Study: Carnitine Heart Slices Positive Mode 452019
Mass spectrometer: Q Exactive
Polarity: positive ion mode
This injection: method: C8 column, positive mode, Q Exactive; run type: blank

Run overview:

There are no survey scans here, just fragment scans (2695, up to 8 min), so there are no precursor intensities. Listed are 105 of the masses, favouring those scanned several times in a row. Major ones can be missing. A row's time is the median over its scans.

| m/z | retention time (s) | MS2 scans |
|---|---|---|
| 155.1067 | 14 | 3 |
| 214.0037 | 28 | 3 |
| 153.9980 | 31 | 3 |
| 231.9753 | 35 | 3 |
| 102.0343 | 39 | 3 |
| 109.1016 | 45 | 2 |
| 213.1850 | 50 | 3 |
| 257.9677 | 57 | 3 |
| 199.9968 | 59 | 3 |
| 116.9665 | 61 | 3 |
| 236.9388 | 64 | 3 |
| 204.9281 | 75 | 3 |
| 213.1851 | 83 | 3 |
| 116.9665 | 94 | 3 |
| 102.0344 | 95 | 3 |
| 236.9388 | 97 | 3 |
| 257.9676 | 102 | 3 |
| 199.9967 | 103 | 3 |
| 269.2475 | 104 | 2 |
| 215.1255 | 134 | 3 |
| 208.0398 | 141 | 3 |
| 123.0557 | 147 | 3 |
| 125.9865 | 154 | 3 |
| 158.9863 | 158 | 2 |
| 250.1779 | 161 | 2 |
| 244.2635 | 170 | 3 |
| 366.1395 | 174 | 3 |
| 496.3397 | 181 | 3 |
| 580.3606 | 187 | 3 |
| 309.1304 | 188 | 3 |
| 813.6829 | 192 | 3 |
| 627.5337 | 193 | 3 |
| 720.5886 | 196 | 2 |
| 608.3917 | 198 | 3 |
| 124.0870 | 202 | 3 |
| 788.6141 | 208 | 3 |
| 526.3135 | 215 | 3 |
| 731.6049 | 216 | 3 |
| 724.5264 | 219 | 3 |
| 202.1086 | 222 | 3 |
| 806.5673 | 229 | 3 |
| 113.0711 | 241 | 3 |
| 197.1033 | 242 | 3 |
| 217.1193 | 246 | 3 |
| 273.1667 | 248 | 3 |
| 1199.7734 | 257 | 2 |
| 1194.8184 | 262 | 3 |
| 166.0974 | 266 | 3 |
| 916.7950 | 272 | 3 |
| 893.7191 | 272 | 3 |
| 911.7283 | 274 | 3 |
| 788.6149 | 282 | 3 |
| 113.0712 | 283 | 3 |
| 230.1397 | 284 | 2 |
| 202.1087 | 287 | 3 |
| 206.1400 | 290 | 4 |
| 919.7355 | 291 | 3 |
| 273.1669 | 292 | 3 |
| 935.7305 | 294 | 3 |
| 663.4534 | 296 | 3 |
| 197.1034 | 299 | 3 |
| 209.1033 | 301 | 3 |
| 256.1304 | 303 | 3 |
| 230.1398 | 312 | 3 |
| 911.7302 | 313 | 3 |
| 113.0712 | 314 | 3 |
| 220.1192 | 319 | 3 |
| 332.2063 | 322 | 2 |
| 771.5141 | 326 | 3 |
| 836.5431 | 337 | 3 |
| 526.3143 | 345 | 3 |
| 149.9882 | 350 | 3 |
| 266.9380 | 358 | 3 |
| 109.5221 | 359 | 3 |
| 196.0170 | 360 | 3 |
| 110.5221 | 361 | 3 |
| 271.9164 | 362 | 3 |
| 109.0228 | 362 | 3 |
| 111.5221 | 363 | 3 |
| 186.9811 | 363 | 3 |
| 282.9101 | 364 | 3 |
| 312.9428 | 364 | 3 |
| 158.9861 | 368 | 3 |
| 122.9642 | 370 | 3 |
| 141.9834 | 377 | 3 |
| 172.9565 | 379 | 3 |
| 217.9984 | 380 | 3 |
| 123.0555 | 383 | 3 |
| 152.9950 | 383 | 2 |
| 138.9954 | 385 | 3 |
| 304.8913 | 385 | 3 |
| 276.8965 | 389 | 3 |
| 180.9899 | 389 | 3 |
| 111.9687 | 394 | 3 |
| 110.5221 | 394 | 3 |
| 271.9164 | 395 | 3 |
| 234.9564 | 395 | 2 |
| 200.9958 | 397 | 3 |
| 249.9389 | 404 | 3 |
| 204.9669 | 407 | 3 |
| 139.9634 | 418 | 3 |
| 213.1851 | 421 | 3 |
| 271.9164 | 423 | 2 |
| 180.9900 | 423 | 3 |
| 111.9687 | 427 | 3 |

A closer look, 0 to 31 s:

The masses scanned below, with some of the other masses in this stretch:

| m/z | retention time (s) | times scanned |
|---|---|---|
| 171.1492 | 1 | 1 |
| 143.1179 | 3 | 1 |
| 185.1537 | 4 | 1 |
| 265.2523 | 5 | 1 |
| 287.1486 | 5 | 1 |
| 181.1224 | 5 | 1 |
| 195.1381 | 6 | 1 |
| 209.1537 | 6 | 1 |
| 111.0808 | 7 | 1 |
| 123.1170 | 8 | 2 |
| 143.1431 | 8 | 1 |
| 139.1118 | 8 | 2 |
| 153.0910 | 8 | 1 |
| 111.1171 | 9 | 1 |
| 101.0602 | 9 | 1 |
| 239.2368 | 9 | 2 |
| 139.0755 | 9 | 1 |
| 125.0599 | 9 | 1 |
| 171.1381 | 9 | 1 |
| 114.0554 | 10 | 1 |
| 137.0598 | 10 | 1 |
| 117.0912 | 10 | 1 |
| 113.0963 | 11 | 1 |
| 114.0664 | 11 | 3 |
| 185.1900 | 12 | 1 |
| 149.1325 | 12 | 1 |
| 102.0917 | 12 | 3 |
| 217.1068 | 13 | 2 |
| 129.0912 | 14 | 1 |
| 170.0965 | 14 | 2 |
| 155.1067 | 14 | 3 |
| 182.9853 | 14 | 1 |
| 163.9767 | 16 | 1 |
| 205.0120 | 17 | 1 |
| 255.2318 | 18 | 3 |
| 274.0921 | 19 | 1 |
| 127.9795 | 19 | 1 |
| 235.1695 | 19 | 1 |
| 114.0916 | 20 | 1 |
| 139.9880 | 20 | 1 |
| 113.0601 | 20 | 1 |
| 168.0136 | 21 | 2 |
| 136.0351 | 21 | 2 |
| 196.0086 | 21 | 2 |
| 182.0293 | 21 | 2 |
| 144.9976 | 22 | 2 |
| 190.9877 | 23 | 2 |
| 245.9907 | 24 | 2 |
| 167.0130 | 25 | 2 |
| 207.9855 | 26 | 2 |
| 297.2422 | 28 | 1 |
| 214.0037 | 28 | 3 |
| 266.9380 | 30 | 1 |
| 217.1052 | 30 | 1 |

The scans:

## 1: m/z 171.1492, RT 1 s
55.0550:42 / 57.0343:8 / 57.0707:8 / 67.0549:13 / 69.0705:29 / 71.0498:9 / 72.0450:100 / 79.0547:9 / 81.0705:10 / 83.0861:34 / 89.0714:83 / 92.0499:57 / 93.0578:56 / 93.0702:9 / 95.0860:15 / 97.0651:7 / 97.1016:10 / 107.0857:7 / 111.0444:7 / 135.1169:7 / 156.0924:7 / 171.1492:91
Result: C9H19N2O+; most likely C9H18N2O as [M+H]+. No structure assigned. Confidence 0.81.
Ranked candidates for C9H18N2O [M+H]+: 3-Cyclohexyl-1,1-dimethylurea, CN(C)C(=O)NC1CCCCC1: 16%; not listed: 84%
Peak assignments: 55.0550 = C4H7+; 57.0343 = C3H5O+; 57.0707 = C4H9+; 67.0549 = C5H7+; 69.0705 = C5H9+; 71.0498 = C4H7O+; 72.0450 = C3H6NO+ loss of C6H13N; 79.0547 = C6H7+; 81.0705 = C6H9+ loss of C3H10N2O; 83.0861 = C6H11+ loss of C3H8N2O; 89.0714 = C3H9N2O+ loss of C6H10; 92.0499 = C6H6N+; 93.0578 = C6H7N+•; 93.0702 = C7H9+; 95.0860 = C7H11+ loss of C2H8N2O; 97.0651 = C6H9O+ loss of C3H10N2; 97.1016 = C7H13+ loss of C2H6N2O; 107.0857 = C8H11+; 171.1492 = precursor

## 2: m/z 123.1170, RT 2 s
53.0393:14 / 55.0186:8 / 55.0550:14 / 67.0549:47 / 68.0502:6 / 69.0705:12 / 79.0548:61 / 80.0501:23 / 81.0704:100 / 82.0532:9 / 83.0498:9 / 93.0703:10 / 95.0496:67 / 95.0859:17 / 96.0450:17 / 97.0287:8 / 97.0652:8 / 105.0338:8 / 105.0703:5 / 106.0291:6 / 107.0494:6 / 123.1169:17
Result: The ion is C9H15+. Confidence 1.00.
Peak assignments: 53.0393 = C4H5+ loss of C5H10; 55.0550 = C4H7+ loss of C5H8; 67.0549 = C5H7+ loss of C4H8; 69.0705 = C5H9+ loss of C4H6; 79.0548 = C6H7+ loss of C3H8; 81.0704 = C6H9+ loss of C3H6; 93.0703 = C7H9+ loss of C2H6; 95.0859 = C7H11+ loss of C2H4; 123.1169 = precursor

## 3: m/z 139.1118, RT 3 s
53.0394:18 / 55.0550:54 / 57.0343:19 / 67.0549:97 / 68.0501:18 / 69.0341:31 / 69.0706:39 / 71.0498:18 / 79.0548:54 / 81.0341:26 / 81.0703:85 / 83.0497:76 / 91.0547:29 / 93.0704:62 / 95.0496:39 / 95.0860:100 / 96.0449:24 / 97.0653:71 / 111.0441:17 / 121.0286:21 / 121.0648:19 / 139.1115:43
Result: Mass differences fit C3H6 to 97.0653, C2H6O to 93.0704, C4H8 to 83.0497, C5H8 to 71.0498. Small ions: 97.0653 C6H9O+, 95.0860 C7H11+, 95.0496 C6H7O+, 93.0704 C7H9+, 83.0497 C5H7O+, 81.0703 C6H9+, 81.0341 C5H5O+, 79.0548 C6H7+, 71.0498 C4H7O+, 69.0706 C5H9+, 69.0341 C4H5O+, 68.0501 C4H6N+, 67.0549 C5H7+, 57.0343 C3H5O+, 55.0550 C4H7+, 53.0394 C4H5+. Formula: undetermined. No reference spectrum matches.

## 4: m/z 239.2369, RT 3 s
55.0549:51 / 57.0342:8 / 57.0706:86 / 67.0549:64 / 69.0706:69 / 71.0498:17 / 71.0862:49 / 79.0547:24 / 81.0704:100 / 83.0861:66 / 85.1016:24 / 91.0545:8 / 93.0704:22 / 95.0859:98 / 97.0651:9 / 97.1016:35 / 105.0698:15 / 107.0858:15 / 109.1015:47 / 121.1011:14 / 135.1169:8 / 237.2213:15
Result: The ion is C16H31O+. Confidence 1.00.
Peak assignments: 55.0549 = C4H7+; 57.0342 = C3H5O+; 57.0706 = C4H9+; 67.0549 = C5H7+; 69.0706 = C5H9+; 71.0498 = C4H7O+; 71.0862 = C5H11+; 79.0547 = C6H7+; 81.0704 = C6H9+; 83.0861 = C6H11+; 85.1016 = C6H13+; 93.0704 = C7H9+; 95.0859 = C7H11+; 97.0651 = C6H9O+; 97.1016 = C7H13+; 107.0858 = C8H11+; 109.1015 = C8H13+; 121.1011 = C9H13+

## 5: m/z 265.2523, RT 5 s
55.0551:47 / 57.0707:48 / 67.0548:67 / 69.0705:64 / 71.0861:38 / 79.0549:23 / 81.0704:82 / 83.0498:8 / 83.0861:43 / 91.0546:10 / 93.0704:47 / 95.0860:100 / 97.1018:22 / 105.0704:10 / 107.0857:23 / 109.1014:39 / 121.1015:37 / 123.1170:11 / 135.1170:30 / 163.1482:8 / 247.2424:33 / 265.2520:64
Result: FA 18:1, C18H34O2, [M+H-H2O]+ (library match). Double-bond position and branching are not determined.
Peak assignments: 55.0551 = C4H7+; 57.0707 = C4H9+; 67.0548 = C5H7+; 69.0705 = C5H9+; 71.0861 = C5H11+; 79.0549 = C6H7+; 81.0704 = C6H9+; 83.0498 = C5H7O+; 83.0861 = C6H11+; 91.0546 = C7H7+; 93.0704 = C7H9+; 95.0860 = C7H11+; 97.1018 = C7H13+; 107.0857 = C8H11+; 109.1014 = C8H13+; 121.1015 = C9H13+; 123.1170 = C9H15+; 135.1170 = C10H15+; 163.1482 = C12H19+; 247.2424 = C18H31+ loss of H2O; 265.2520 = precursor

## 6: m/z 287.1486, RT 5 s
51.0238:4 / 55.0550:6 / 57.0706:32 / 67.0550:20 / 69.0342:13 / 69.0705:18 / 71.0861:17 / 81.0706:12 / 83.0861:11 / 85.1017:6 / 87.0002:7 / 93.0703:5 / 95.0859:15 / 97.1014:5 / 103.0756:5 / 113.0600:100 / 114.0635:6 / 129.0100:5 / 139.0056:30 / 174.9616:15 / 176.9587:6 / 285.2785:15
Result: C14H23O6+; most likely C14H22O6 as [M+H]+. No structure assigned. Confidence 0.92.
Ranked candidates for C14H22O6 [M+H]+: C=C(C)C(=O)OCCOCCOCCOC(=O)C(=C)C: 46%; not listed: 54%
Peak assignments: 51.0238 = C4H3+; 55.0550 = C4H7+; 57.0706 = C4H9+; 67.0550 = C5H7+; 69.0342 = C4H5O+; 69.0705 = C5H9+; 71.0861 = C5H11+; 81.0706 = C6H9+; 83.0861 = C6H11+; 85.1017 = C6H13+; 93.0703 = C7H9+; 95.0859 = C7H11+; 97.1014 = C7H13+; 103.0756 = C5H11O2+; 113.0600 = C6H9O2+

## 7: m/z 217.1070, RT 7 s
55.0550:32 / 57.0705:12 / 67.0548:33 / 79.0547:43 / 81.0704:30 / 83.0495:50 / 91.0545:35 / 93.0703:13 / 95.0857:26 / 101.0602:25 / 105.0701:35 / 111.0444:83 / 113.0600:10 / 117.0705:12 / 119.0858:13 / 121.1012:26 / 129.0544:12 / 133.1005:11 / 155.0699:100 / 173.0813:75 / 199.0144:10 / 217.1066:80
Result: Tentative composition C10H17O5+. Confidence 0.54.
Peak assignments: 55.0550 = C4H7+; 57.0705 = C4H9+; 67.0548 = C5H7+; 79.0547 = C6H7+; 81.0704 = C6H9+; 83.0495 = C5H7O+; 91.0545 = C7H7+; 93.0703 = C7H9+; 95.0857 = C7H11+; 101.0602 = C5H9O2+; 105.0701 = C8H9+; 111.0444 = C6H7O2+; 113.0600 = C6H9O2+; 117.0705 = C9H9+; 119.0858 = C9H11+; 121.1012 = C9H13+ loss of CH4O5; 129.0544 = C6H9O3+ loss of C4H8O2; 155.0699 = C8H11O3+ loss of C2H6O2; 173.0813 = C8H13O4+ loss of C2H4O; 217.1066 = precursor

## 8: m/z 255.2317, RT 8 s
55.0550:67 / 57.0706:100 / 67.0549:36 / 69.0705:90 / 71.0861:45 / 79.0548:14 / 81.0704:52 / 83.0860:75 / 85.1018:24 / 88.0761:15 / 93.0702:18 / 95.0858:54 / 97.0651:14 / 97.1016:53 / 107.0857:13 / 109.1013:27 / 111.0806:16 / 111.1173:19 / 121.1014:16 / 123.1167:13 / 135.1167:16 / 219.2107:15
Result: The ion is C16H31O2+. Confidence 1.00.
Peak assignments: 55.0550 = C4H7+; 57.0706 = C4H9+; 67.0549 = C5H7+; 69.0705 = C5H9+; 71.0861 = C5H11+; 79.0548 = C6H7+; 81.0704 = C6H9+; 83.0860 = C6H11+; 85.1018 = C6H13+; 93.0702 = C7H9+; 95.0858 = C7H11+; 97.0651 = C6H9O+; 97.1016 = C7H13+; 107.0857 = C8H11+; 109.1013 = C8H13+; 111.0806 = C7H11O+; 111.1173 = C8H15+; 121.1014 = C9H13+; 123.1167 = C9H15+; 135.1167 = C10H15+; 219.2107 = C16H27+ loss of 2 H2O

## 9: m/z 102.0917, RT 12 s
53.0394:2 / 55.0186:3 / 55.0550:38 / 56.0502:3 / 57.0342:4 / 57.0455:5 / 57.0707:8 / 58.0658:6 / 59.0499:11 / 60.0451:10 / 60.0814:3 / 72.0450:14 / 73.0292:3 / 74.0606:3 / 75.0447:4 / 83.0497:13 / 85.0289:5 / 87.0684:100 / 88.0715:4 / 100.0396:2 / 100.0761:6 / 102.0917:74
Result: Tentative composition C5H12NO+. Confidence 0.80.
Peak assignments: 55.0550 = C4H7+ loss of CH5NO; 57.0342 = C3H5O+ loss of C2H7N; 57.0707 = C4H9+ loss of CH3NO; 58.0658 = C3H8N+ loss of C2H4O; 59.0499 = C3H7O+ loss of C2H5N; 60.0451 = C2H6NO+ loss of C3H6; 72.0450 = C3H6NO+ loss of C2H6; 102.0917 = precursor

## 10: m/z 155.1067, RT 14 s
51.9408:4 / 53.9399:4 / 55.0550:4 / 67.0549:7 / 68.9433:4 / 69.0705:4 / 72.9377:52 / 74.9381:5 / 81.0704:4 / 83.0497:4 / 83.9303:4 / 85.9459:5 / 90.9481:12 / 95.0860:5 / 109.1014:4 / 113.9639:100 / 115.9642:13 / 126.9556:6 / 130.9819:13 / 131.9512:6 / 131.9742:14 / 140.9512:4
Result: C9H15O2+; most likely C9H14O2 as [M+H]+. No structure assigned. Some main peaks are unassigned, so the spectrum may be mixed.

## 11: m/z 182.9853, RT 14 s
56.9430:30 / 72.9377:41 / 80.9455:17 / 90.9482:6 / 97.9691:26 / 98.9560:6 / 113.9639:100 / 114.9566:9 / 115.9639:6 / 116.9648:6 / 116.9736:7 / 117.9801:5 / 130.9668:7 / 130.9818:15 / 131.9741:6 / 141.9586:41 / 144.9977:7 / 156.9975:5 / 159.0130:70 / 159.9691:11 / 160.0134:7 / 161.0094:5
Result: Likely inorganic or metal-containing ion. Confidence 0.80.

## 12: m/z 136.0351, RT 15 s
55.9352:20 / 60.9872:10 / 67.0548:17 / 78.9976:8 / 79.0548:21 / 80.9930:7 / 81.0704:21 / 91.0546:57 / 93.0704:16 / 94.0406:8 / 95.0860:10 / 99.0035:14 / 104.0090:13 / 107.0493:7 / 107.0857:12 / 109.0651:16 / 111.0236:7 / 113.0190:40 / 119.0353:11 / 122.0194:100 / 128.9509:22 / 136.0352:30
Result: Mass differences fit CH4O to 104.0090. Small ions: 91.0546 C7H7+. Possible markers: 91.0546 (benzyl or tropylium). Formula: undetermined. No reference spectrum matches.

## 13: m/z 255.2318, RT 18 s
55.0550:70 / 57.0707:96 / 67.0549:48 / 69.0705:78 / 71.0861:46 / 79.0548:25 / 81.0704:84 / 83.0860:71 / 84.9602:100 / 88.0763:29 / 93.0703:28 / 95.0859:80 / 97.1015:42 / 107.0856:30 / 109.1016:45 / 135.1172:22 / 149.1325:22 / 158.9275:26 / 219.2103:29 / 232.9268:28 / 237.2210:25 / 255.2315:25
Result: The ion is C16H31O2+. Confidence 1.00.
Peak assignments: 55.0550 = C4H7+; 57.0707 = C4H9+; 67.0549 = C5H7+; 69.0705 = C5H9+; 71.0861 = C5H11+; 79.0548 = C6H7+; 81.0704 = C6H9+; 83.0860 = C6H11+; 93.0703 = C7H9+; 95.0859 = C7H11+; 97.1015 = C7H13+; 107.0856 = C8H11+; 109.1016 = C8H13+; 135.1172 = C10H15+; 237.2210 = C16H29O+ loss of H2O; 255.2315 = precursor

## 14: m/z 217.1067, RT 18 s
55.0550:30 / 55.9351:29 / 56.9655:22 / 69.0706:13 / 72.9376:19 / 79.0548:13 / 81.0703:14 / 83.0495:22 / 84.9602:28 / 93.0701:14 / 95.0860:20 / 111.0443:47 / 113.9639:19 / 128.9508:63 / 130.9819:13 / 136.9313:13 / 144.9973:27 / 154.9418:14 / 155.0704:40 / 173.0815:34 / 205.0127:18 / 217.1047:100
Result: Mass differences fit C6H10O5 to 55.0550. Small ions: 173.0815 C8H13O4+, 111.0443 C6H7O2+, 95.0860 C7H11+, 93.0701 C7H9+, 83.0495 C5H7O+, 81.0703 C6H9+, 79.0548 C6H7+, 69.0706 C5H9+, 55.0550 C4H7+. Formula: undetermined. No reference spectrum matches.

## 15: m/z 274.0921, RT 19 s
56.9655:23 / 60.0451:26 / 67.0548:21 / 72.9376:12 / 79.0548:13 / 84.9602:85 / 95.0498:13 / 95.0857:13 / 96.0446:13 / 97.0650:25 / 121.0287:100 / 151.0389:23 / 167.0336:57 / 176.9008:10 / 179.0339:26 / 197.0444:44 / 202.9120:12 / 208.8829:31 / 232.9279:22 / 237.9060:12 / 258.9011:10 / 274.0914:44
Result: Tentatively 5-N-Acetyl-2-deoxy-2,3-didehydro-neuraminic acid, CC(=O)NC1C(O)C=C(C(=O)O)OC1C(O)C(O)CO or a related isomer (C11H17NO8, [M+H-H2O]+). Confidence 0.51.
Ranked candidates: 5-N-Acetyl-2-deoxy-2,3-didehydro-neuraminic acid, CC(=O)NC1C(O)C=C(C(=O)O)OC1C(O)C(O)CO as [M+H-H2O]+: 41%; N-acetylneuraminate, CC(=O)NC1C(O)CC(O)(C(=O)O)OC1C(O)C(O)CO as [M+H-2H2O]+: 24%; CC(=O)NC1C2CC(O)(OC1C(O)C(O)CO)C(=O)O2 as [M+H-H2O]+: 7%; not listed: 28%
Peak assignments: 60.0451 = C2H6NO+; 67.0548 = C5H7+; 79.0548 = C6H7+; 95.0498 = C6H7O+; 95.0857 = C7H11+; 96.0446 = C5H6NO+; 97.0650 = C6H9O+; 121.0287 = C7H5O2+; 151.0389 = C8H7O3+; 167.0336 = C8H7O4+; 179.0339 = C9H7O4+; 197.0444 = C9H9O5+ loss of C2H7NO2; 274.0914 = precursor

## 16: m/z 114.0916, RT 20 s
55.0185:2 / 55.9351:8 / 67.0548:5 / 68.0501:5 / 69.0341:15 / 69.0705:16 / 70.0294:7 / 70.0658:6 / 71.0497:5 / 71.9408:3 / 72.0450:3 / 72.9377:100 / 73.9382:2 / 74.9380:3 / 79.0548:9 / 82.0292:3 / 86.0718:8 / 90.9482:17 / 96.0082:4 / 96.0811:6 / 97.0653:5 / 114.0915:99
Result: Tentative composition C6H12NO+.

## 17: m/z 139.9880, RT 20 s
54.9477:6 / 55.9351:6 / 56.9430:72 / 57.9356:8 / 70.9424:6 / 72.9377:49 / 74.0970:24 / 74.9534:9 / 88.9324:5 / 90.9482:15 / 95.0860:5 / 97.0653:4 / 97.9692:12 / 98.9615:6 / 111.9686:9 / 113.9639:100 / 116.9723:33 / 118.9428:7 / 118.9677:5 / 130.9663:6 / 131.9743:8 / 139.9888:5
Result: Likely inorganic or metal-containing ion. Confidence 0.80.

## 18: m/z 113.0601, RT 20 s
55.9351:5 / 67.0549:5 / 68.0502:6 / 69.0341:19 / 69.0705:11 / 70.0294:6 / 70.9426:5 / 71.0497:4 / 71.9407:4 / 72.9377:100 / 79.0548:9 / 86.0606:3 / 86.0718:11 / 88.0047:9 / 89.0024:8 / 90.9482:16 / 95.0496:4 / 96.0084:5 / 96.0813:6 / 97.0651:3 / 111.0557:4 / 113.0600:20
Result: Tentative composition C6H9O2+. This scan alone may not settle the call. Some main peaks are unassigned, so the spectrum may be mixed.

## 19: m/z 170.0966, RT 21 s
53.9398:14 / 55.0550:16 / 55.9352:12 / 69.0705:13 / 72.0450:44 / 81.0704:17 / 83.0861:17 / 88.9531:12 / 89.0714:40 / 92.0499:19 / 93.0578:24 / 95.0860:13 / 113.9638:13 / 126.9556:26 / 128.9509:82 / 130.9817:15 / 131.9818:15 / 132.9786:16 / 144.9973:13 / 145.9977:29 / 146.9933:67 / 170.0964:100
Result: Tentative composition C12H12N+. This scan alone may not settle the call. Some main peaks are unassigned, so the spectrum may be mixed.

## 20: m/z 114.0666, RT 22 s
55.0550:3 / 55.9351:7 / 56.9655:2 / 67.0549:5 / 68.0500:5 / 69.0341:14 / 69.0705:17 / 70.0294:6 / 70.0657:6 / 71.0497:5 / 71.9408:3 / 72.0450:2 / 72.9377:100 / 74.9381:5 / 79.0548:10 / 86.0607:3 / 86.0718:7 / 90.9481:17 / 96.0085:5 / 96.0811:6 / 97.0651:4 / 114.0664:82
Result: Tentative composition C4H8N3O+.

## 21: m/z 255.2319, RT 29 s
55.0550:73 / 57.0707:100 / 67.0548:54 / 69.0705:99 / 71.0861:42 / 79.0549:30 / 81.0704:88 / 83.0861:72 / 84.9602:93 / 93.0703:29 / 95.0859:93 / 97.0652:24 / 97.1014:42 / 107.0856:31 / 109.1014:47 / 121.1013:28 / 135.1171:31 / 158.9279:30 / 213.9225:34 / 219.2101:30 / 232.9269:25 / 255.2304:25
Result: The ion is C16H31O2+. Confidence 1.00.
Peak assignments: 55.0550 = C4H7+; 57.0707 = C4H9+; 67.0548 = C5H7+; 69.0705 = C5H9+; 71.0861 = C5H11+; 79.0549 = C6H7+; 81.0704 = C6H9+; 83.0861 = C6H11+; 93.0703 = C7H9+; 95.0859 = C7H11+; 97.0652 = C6H9O+; 97.1014 = C7H13+; 107.0856 = C8H11+; 109.1014 = C8H13+; 121.1013 = C9H13+; 135.1171 = C10H15+; 255.2304 = precursor

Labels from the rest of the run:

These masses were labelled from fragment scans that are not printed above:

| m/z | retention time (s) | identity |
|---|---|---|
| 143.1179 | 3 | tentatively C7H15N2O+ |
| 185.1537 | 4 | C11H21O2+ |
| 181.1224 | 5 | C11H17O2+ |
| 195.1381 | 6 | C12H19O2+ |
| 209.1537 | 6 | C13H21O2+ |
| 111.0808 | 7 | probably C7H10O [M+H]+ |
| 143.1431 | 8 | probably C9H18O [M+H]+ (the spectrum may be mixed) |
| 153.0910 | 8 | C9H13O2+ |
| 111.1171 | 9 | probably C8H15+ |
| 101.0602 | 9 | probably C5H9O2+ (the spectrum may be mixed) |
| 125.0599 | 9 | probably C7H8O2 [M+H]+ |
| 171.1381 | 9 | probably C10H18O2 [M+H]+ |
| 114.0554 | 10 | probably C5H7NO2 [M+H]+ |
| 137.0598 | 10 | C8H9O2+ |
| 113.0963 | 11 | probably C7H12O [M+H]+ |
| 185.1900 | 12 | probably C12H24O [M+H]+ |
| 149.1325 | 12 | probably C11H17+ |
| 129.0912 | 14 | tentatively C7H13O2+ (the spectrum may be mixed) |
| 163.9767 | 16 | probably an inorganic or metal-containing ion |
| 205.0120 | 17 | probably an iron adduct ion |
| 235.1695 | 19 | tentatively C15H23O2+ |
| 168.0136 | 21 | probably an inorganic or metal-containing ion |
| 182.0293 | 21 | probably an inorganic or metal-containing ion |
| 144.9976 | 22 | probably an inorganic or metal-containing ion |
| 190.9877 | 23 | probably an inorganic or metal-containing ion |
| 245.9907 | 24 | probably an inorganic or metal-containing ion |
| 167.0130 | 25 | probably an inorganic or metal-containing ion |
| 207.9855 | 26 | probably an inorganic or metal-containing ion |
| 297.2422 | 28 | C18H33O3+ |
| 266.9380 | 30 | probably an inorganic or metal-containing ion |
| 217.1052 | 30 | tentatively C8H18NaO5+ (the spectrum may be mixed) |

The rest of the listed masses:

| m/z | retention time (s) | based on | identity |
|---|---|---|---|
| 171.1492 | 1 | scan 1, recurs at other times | probably C9H18N2O [M+H]+ (perhaps background, or a peak's tail) |
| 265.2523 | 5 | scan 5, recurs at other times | putatively FA 18:1, C18H34O2 [M+H-H2O]+ (perhaps background, or a peak's tail) |
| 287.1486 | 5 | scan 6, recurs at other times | probably C14H22O6 [M+H]+ (perhaps background, or a peak's tail) |
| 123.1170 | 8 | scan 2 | C9H15+ |
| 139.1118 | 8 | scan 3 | unknown |
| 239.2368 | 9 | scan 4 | C16H31O+ |
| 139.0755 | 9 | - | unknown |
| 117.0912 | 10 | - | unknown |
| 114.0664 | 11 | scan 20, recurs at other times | tentatively C4H8N3O+ (perhaps background, or a peak's tail) |
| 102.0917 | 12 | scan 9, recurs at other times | tentatively C5H12NO+ (perhaps background, or a peak's tail) |
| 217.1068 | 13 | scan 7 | tentatively C10H17O5+ |
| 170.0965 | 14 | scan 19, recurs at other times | tentatively C12H12N+ (the spectrum may be mixed) (perhaps background, or a peak's tail) |
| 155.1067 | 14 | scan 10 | probably C9H14O2 [M+H]+ (the spectrum may be mixed) |
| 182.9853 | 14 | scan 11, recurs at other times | probably an inorganic or metal-containing ion (perhaps background, or a peak's tail) |
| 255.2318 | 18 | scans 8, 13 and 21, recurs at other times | C16H31O2+ (perhaps background, or a peak's tail) |
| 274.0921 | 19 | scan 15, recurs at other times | tentatively 5-N-Acetyl-2-deoxy-2,3-didehydro-neuraminic acid or an isomer, C11H17NO8 [M+H-H2O]+ (perhaps background, or a peak's tail) |
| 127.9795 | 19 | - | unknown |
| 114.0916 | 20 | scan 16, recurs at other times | tentatively C6H12NO+ (perhaps background, or a peak's tail) |
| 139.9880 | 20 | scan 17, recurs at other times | probably an inorganic or metal-containing ion (perhaps background, or a peak's tail) |
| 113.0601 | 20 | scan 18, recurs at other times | tentatively C6H9O2+ (the spectrum may be mixed) (perhaps background, or a peak's tail) |
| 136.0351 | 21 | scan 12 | unknown |
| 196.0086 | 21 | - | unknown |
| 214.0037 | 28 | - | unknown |